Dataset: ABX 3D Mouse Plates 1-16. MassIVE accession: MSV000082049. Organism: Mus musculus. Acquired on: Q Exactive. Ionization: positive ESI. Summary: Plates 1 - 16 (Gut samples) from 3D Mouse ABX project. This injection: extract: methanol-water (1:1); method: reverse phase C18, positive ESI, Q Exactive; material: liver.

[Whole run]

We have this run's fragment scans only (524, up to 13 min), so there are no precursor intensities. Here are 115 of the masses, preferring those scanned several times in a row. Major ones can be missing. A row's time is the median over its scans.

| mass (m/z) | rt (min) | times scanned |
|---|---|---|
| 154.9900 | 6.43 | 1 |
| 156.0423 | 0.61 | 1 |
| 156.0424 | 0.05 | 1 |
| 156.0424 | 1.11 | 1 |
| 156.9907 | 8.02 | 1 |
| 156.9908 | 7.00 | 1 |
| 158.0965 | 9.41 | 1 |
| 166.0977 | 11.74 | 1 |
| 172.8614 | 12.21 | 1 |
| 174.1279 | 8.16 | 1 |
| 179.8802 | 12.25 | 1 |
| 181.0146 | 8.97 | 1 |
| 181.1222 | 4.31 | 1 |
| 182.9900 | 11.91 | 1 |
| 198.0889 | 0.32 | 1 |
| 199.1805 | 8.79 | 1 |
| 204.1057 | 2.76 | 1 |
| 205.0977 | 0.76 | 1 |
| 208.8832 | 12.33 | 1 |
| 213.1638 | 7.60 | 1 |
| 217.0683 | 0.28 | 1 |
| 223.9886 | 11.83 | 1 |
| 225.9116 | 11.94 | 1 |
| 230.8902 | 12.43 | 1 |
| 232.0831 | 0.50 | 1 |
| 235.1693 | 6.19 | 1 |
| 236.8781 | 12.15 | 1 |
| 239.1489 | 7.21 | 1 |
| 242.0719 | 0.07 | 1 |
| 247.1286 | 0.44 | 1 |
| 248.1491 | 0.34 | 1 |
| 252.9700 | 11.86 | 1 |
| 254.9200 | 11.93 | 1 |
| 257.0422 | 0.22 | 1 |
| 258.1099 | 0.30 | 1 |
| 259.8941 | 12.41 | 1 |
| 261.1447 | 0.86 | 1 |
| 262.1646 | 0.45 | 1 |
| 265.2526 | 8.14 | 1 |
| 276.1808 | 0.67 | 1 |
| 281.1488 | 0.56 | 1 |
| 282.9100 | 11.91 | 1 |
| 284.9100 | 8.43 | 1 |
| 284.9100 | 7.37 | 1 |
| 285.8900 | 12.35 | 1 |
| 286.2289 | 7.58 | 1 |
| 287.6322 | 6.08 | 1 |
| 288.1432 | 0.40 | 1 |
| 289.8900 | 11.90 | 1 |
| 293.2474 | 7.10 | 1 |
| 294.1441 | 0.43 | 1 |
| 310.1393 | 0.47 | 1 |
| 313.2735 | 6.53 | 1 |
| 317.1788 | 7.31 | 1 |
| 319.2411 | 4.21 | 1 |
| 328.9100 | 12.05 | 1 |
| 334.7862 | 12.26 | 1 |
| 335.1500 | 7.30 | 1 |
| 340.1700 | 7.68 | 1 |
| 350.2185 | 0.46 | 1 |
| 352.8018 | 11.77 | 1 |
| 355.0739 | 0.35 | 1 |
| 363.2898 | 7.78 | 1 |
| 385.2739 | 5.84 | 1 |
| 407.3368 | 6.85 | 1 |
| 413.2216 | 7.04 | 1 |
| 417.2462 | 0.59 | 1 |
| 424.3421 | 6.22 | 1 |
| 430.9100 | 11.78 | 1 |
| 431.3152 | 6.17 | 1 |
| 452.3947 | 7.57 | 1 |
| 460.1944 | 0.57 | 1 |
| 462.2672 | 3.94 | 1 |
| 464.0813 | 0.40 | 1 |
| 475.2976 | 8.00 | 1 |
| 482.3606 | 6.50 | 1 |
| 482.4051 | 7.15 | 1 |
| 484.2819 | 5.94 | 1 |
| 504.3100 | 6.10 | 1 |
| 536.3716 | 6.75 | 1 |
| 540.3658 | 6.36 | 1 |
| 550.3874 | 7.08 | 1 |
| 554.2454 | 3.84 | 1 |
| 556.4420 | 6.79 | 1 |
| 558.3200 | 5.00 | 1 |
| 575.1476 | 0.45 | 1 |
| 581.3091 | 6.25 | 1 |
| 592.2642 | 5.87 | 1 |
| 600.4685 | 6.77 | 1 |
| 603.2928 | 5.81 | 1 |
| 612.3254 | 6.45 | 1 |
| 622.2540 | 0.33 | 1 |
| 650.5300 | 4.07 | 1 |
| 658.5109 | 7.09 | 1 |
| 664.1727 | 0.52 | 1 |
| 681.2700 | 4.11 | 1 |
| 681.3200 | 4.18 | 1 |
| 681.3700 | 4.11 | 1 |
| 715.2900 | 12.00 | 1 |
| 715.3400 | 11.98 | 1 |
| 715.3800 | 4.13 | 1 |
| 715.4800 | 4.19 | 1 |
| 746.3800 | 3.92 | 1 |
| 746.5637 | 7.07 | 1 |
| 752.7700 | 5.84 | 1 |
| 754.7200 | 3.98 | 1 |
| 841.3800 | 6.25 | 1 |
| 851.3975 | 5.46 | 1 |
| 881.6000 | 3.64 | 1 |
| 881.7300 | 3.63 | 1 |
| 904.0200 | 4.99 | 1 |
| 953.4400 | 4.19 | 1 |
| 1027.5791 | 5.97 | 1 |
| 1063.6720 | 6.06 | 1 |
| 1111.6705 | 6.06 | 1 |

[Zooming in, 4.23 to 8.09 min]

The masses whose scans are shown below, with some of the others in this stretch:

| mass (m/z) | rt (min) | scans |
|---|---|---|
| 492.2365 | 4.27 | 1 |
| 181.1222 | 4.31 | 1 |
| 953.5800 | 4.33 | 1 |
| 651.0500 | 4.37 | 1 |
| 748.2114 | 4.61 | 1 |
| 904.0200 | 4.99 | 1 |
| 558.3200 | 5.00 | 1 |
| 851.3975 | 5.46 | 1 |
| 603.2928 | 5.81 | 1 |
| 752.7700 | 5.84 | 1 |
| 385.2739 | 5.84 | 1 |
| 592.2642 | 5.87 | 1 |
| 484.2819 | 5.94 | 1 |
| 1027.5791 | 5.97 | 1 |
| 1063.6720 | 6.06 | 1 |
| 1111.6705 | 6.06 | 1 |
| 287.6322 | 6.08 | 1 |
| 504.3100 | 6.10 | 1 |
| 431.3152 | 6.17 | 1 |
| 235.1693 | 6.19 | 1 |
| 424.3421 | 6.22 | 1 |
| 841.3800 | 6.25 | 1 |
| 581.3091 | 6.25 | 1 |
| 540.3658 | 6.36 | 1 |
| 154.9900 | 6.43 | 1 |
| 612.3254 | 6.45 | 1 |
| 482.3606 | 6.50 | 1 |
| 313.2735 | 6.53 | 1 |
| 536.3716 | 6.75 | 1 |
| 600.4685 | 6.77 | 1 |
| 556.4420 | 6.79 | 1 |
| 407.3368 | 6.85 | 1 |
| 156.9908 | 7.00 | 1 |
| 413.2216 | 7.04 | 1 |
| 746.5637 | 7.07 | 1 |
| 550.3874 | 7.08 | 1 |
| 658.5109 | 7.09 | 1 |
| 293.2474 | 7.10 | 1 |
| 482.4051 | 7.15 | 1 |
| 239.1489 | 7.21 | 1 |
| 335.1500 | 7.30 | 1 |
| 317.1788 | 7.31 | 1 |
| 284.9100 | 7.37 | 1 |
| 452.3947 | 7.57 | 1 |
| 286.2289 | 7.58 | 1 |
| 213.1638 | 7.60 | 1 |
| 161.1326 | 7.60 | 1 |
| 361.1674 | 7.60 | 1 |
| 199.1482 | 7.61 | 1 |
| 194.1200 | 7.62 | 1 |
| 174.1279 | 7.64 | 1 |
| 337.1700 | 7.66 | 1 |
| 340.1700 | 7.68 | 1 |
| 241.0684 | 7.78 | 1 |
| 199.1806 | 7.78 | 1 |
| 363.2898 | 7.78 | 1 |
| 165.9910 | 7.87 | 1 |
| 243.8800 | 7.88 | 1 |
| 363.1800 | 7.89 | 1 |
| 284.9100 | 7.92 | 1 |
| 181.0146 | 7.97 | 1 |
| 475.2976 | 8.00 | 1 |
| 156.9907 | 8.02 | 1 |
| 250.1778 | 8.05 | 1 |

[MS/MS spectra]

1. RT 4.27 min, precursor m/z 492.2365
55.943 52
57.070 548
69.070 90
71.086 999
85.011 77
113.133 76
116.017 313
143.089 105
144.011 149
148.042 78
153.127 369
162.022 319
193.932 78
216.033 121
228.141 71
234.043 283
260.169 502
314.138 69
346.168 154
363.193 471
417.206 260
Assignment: C21H38N3O8S+; most likely C21H37N3O8S as [M+H]+. No structure assigned. Estimated probability 0.82. Likely class: Carboxylic acids and derivatives. This scan alone may not settle the call.
Assigned peaks:
m/z 57.070 C4H9+
m/z 69.070 C5H9+
m/z 71.086 C5H11+
m/z 85.011 C4H5S+
m/z 113.133 C8H17+
m/z 116.017 C4H6NOS+
m/z 143.089 C8H15S+
m/z 144.011 C5H6NO2S+
m/z 153.127 C10H17O+
m/z 162.022 C5H8NO3S+
m/z 216.033 C8H10NO4S+
m/z 228.141 C12H22NOS+
m/z 234.043 C8H12NO5S+
m/z 260.169 C13H26NO2S+
m/z 346.168 C16H28NO5S+ (C5H10N2O3 lost)
m/z 417.206 C19H33N2O6S+ (C2H5NO2 lost)
Ranked candidates for C21H37N3O8S [M+H]+:
CCCCC(CC)COC(=O)CCSCC(NC(=O)CCC(N)C(=O)O)C(=O)NCC(=O)O (in silico) 11%
CCCCCCCCOC(=O)CCSCC(NC(=O)CCC(N)C(=O)O)C(=O)NCC(=O)O (in silico) 3%
something else 86%

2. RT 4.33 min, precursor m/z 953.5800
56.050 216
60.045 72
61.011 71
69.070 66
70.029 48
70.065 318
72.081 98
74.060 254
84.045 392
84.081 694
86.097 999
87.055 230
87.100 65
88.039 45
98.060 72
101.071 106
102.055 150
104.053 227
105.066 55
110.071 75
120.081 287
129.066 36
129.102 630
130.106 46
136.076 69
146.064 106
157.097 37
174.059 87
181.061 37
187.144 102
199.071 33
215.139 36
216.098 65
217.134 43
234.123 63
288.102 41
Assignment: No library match. No confident formula. Fragments with one fitting formula: 136.076 C8H10NO+, 129.102 C6H13N2O+, 120.081 C8H10N+, 110.071 C5H8N3+, 105.066 C3H9N2O2+, 102.055 C4H8NO2+, 101.071 C4H9N2O+, 98.060 C5H8NO+, 87.055 C3H7N2O+, 86.097 C5H12N+, 84.081 C5H10N+, 84.045 C4H6NO+, 74.060 C3H8NO+, 72.081 C4H10N+, 70.065 C4H8N+, 69.070 C5H9+, 60.045 C2H6NO+, 56.050 C3H6N+.

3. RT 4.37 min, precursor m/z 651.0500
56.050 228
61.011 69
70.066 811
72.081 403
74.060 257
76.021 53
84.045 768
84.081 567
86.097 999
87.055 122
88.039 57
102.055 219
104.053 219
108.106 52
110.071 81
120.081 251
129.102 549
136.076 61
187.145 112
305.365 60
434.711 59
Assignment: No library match. No confident formula. Fragments with one fitting formula: 136.076 C8H10NO+, 129.102 C6H13N2O+, 120.081 C8H10N+, 110.071 C5H8N3+, 102.055 C4H8NO2+, 88.039 C3H6NO2+, 87.055 C3H7N2O+, 86.097 C5H12N+, 84.081 C5H10N+, 84.045 C4H6NO+, 74.060 C3H8NO+, 72.081 C4H10N+, 70.066 C4H8N+, 56.050 C3H6N+.

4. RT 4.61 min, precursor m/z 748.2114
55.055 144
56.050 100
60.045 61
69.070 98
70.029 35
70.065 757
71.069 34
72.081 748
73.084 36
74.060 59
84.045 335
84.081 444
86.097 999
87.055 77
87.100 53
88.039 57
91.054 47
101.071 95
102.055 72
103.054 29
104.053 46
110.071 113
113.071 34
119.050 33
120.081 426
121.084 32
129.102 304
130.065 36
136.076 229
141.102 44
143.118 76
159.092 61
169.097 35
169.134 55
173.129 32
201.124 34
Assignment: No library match. No confident formula. Fragments with one fitting formula: 169.134 C9H17N2O+, 159.092 C10H11N2+, 143.118 C7H15N2O+, 136.076 C8H10NO+, 129.102 C6H13N2O+, 120.081 C8H10N+, 110.071 C5H8N3+, 102.055 C4H8NO2+, 101.071 C4H9N2O+, 88.039 C3H6NO2+, 87.055 C3H7N2O+, 86.097 C5H12N+, 84.081 C5H10N+, 84.045 C4H6NO+, 74.060 C3H8NO+, 72.081 C4H10N+, 70.065 C4H8N+, 69.070 C5H9+, 60.045 C2H6NO+, 56.050 C3H6N+, 55.055 C4H7+.

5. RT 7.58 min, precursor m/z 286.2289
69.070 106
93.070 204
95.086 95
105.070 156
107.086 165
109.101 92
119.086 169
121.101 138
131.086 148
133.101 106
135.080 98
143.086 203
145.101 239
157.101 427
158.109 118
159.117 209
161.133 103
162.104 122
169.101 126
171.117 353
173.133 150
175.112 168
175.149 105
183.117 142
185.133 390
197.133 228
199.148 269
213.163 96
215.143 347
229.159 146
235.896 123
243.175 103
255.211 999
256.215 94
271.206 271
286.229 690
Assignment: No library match. No confident formula. Fragments with one fitting formula: 173.133 C13H17+, 171.117 C13H15+, 169.101 C13H13+, 161.133 C12H17+, 159.117 C12H15+, 157.101 C12H13+, 145.101 C11H13+, 143.086 C11H11+, 133.101 C10H13+, 131.086 C10H11+, 121.101 C9H13+, 119.086 C9H11+, 109.101 C8H13+, 107.086 C8H11+, 105.070 C8H9+, 95.086 C7H11+, 93.070 C7H9+, 69.070 C5H9+.

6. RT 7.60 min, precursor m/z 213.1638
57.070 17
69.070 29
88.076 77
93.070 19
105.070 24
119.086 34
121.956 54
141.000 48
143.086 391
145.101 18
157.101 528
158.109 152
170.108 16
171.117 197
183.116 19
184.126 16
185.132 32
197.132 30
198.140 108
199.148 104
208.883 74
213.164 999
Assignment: Best ion formula, uncertain: C16H21+. Estimated probability 0.80.
Assigned peaks:
m/z 69.070 C5H9+ (C11H12 lost)
m/z 105.070 C8H9+ (C8H12 lost)
m/z 119.086 C9H11+ (C7H10 lost)
m/z 143.086 C11H11+ (C5H10 lost)
m/z 157.101 C12H13+ (C4H8 lost)
m/z 158.109 C12H14+•
m/z 171.117 C13H15+ (C3H6 lost)
m/z 197.132 C15H17+ (CH4 lost)
m/z 198.140 C15H18+•
m/z 199.148 C15H19+ (CH2 lost)
m/z 213.164 precursor

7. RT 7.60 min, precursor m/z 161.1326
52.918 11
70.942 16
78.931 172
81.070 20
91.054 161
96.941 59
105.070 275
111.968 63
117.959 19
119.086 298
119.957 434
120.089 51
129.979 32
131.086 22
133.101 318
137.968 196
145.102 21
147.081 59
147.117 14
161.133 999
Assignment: Ion formula C12H17+; adduct and structure open. This scan alone may not settle the call. Estimated probability 0.97.
Assigned peaks:
m/z 81.070 C6H9+ (C6H8 lost)
m/z 91.054 C7H7+ (C5H10 lost)
m/z 105.070 C8H9+ (C4H8 lost)
m/z 119.086 C9H11+ (C3H6 lost)
m/z 131.086 C10H11+ (C2H6 lost)
m/z 133.101 C10H13+ (C2H4 lost)
m/z 145.102 C11H13+ (CH4 lost)
m/z 161.133 precursor

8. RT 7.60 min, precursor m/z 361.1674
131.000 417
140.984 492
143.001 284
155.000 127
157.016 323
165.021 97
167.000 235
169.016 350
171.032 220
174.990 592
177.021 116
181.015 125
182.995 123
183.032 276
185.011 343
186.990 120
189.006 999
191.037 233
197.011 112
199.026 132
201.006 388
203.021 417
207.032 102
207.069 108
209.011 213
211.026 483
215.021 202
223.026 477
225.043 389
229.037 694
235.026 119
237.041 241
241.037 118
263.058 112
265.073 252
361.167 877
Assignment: Reads as metal adduct ion. Estimated probability 0.87.

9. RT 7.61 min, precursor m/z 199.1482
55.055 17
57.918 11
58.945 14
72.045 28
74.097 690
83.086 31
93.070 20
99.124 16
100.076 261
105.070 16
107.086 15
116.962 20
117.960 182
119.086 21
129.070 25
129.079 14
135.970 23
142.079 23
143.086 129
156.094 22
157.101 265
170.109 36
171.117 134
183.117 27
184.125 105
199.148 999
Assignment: Ion formula C15H19+; adduct and structure open.

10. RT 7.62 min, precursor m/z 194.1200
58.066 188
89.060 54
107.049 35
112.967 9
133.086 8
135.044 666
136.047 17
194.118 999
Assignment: C11H16NO2+; most likely C11H15NO2 as [M+H]+. No structure assigned. Estimated probability 0.84.
Assigned peaks:
m/z 58.066 C3H8N+ (C8H8O2 lost)
m/z 107.049 C7H7O+ (C4H9NO lost)
m/z 135.044 C8H7O2+ (C3H9N lost)
m/z 194.118 precursor
Ranked candidates for C11H15NO2 [M+H]+:
Butyl 4-aminobenzoate, CCCCOC(=O)c1ccc(N)cc1 20%
pentyl pyridine-4-carboxylate, CCCCCOC(=O)c1ccncc1 4%
something else 76%

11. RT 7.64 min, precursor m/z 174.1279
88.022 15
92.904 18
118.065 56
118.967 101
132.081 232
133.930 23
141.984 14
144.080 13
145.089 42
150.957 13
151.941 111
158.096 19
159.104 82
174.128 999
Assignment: [M+H]+ of C12H15N, probably 2,2,4-Trimethyl-1,2-dihydroquinoline, CC1=CC(C)(C)Nc2ccccc21. Estimated probability 0.79.
Assigned peaks:
m/z 118.065 C8H8N+ (C4H8 lost)
m/z 132.081 C9H10N+ (C3H6 lost)
m/z 144.080 C10H10N+ (C2H6 lost)
m/z 145.089 C10H11N+•
m/z 158.096 C11H12N+ (CH4 lost)
m/z 159.104 C11H13N+•
m/z 174.128 precursor
Ranked candidates for C12H15N [M+H]+:
2,2,4-Trimethyl-1,2-dihydroquinoline, CC1=CC(C)(C)Nc2ccccc21 79%
something else 21%

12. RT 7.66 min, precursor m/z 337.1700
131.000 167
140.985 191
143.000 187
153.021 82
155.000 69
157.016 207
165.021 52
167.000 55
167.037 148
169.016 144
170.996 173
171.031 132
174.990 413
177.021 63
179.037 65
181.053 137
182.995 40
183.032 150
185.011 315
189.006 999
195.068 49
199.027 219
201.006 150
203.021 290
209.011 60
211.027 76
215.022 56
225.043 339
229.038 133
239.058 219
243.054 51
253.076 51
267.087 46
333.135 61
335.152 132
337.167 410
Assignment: Probably not a sample metabolite as such: nickel adduct ion, NiC15H35O2S+. Estimated probability 0.66.

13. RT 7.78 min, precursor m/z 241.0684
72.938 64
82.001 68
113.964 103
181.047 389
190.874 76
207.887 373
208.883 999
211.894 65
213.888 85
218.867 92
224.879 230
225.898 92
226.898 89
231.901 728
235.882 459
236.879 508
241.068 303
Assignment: Reads as inorganic or metal-containing ion. Estimated probability 0.80.

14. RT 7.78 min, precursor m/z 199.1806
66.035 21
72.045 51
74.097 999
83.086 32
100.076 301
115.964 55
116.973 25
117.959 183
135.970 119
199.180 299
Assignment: C11H23N2O+; most likely C11H22N2O as [M+H]+. No structure assigned. Estimated probability 0.75. Likely class: Organic carbonic acids and derivatives.
Assigned peaks:
m/z 72.045 C3H6NO+ (C8H17N lost)
m/z 74.097 C4H12N+ (C7H11NO lost)
m/z 100.076 C5H10NO+ (C6H13N lost)
m/z 199.180 precursor
Ranked candidates for C11H22N2O [M+H]+:
3-cyclohexyl-1,1-diethylurea, CCN(CC)C(=O)NC1CCCCC1 49%
something else 51%

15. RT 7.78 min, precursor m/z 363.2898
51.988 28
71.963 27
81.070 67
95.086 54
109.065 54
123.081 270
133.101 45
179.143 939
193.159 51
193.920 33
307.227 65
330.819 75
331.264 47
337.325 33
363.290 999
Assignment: Tentatively methyl 11-(3,4-dimethyl-5-pentylfuran-2-yl)undec-10-enoate, CCCCCc1oc(C=CCCCCCCCCC(=O)OC)c(C)c1C or a related isomer (C23H38O3, [M+H]+). Estimated probability 0.55. Likely class: Fatty Acyls.
Assigned peaks:
m/z 81.070 C6H9+
m/z 95.086 C7H11+
m/z 109.065 C7H9O+
m/z 123.081 C8H11O+
m/z 133.101 C10H13+
m/z 179.143 C12H19O+ (C11H20O2 lost)
m/z 193.159 C13H21O+ (C10H18O2 lost)
m/z 307.227 C19H31O3+ (C4H8 lost)
m/z 331.264 C22H35O2+ (CH4O lost)
m/z 363.290 precursor

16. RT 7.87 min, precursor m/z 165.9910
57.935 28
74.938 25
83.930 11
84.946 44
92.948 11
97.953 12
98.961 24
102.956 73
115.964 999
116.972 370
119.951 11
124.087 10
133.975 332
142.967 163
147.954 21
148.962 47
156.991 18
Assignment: Reads as inorganic or metal-containing ion. Estimated probability 0.80.

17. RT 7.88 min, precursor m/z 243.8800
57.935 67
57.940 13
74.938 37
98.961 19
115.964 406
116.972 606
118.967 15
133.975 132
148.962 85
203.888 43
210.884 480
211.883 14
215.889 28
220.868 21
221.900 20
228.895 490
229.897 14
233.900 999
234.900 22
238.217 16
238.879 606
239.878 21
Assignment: Reads as inorganic or metal-containing ion. Estimated probability 0.80.

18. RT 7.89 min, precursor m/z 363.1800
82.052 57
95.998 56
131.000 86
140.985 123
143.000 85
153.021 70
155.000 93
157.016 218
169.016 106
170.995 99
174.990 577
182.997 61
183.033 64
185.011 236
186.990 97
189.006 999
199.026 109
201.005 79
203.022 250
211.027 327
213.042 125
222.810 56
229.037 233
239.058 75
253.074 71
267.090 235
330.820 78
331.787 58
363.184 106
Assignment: Reads as metal adduct ion. Estimated probability 0.86.

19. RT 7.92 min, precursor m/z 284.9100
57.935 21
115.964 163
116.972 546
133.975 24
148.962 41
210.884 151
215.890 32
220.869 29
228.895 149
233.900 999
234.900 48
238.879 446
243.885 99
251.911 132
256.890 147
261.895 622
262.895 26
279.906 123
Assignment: Reads as inorganic or metal-containing ion. Estimated probability 0.80.

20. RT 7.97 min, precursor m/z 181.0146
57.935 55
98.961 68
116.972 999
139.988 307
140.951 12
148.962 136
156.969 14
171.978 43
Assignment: Reads as inorganic or metal-containing ion. Estimated probability 0.80.

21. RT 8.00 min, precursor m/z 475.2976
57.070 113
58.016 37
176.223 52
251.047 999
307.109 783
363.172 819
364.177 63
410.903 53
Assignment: Tentatively bis(2,4-ditert-butylphenyl) hydrogen phosphate, CC(C)(C)c1ccc(OP(=O)(O)Oc2ccc(C(C)(C)C)cc2C(C)(C)C)c(C(C)(C)C)c1 (C28H43O4P, [M+H]+). Estimated probability 0.57. Likely class: Organic phosphoric acids and derivatives.
Assigned peaks:
m/z 57.070 C4H9+
m/z 251.047 C12H12O4P+
m/z 307.109 C16H20O4P+ (C12H24 lost)
m/z 363.172 C20H28O4P+ (C8H16 lost)
Ranked candidates for C28H43O4P [M+H]+:
bis(2,4-ditert-butylphenyl) hydrogen phosphate, CC(C)(C)c1ccc(OP(=O)(O)Oc2ccc(C(C)(C)C)cc2C(C)(C)C)c(C(C)(C)C)c1 57%
something else 43%

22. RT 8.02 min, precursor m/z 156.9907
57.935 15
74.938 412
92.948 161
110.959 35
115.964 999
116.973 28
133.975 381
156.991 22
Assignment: Reads as inorganic or metal-containing ion. Estimated probability 0.80.

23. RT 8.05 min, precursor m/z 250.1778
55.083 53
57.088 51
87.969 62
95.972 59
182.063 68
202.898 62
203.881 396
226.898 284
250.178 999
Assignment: Ion formula C13H25NNaO2+; adduct and structure open. This ion alone may not settle the call.

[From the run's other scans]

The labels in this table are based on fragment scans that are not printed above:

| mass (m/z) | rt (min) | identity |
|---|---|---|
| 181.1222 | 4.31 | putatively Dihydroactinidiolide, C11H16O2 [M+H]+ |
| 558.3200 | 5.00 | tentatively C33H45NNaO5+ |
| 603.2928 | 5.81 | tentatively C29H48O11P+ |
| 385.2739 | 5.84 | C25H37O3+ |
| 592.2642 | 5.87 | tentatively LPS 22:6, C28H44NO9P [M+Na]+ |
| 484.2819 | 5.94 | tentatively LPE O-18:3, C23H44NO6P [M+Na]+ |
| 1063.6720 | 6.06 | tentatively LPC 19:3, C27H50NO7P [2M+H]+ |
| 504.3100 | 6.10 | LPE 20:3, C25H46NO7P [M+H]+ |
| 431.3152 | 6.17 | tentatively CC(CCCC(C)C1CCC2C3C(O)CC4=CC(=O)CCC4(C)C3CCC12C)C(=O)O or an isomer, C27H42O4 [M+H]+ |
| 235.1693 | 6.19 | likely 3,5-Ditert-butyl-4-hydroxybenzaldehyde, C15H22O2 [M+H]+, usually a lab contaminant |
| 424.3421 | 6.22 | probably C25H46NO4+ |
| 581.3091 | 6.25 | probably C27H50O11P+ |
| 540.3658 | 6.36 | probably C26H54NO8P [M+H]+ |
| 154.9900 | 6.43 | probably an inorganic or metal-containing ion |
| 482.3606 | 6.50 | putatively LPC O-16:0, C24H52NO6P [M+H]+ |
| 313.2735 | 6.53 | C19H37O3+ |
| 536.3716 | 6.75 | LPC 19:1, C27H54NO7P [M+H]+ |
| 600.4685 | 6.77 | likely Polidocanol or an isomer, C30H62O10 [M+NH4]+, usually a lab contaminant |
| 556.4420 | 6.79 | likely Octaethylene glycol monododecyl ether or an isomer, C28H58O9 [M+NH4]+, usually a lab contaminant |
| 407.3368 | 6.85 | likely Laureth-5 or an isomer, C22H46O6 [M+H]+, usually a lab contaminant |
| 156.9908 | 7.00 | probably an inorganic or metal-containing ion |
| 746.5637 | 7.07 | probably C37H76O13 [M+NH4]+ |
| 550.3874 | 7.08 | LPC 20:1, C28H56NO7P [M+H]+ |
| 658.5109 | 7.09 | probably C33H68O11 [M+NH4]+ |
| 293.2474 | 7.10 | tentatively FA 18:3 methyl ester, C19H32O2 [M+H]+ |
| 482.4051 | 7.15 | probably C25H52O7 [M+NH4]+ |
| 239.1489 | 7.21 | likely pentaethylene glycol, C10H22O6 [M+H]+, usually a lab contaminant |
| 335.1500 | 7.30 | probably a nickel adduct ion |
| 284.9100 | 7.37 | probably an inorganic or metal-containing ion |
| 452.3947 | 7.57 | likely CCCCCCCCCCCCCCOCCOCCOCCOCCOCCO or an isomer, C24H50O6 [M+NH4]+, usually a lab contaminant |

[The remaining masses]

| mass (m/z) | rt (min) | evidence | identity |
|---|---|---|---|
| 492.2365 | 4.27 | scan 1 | probably C21H37N3O8S [M+H]+ |
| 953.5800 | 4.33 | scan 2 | unlabelled |
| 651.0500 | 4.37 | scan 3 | unlabelled |
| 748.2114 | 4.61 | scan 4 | unlabelled |
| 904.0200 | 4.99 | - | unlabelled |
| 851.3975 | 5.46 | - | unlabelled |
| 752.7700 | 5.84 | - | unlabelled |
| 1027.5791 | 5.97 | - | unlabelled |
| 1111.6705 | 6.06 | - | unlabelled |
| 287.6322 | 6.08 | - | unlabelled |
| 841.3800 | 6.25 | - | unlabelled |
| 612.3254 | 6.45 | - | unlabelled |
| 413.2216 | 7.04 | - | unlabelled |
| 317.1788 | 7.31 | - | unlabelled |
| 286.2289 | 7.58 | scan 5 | unlabelled |
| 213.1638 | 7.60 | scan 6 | tentatively C16H21+ |
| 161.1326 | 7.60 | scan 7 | probably C12H17+ |
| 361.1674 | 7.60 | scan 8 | probably a metal adduct ion |
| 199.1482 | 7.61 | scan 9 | probably C15H19+ |
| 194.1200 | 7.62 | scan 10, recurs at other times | probably C11H15NO2 [M+H]+ (perhaps background, or a peak's tail) |
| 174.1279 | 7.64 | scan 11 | likely 2,2,4-Trimethyl-1,2-dihydroquinoline, C12H15N [M+H]+, usually a lab contaminant |
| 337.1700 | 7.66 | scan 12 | probably a nickel adduct ion |
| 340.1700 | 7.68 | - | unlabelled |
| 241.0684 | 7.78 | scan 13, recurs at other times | probably an inorganic or metal-containing ion (perhaps background, or a peak's tail) |
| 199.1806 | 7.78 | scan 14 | probably C11H22N2O [M+H]+ |
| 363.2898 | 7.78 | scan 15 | tentatively methyl 11-(3,4-dimethyl-5-pentylfuran-2-yl)undec-10-enoate or an isomer, C23H38O3 [M+H]+ |
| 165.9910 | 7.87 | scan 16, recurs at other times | probably an inorganic or metal-containing ion (perhaps background, or a peak's tail) |
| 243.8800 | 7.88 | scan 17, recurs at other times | probably an inorganic or metal-containing ion (perhaps background, or a peak's tail) |
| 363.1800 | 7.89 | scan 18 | probably a metal adduct ion |
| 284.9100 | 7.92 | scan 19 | probably an inorganic or metal-containing ion |
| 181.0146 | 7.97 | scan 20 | probably an inorganic or metal-containing ion |
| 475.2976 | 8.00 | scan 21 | tentatively bis(2,4-ditert-butylphenyl) hydrogen phosphate, C28H43O4P [M+H]+, usually a lab contaminant |
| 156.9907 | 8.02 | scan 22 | probably an inorganic or metal-containing ion |
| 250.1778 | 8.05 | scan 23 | probably C13H25NNaO2+ |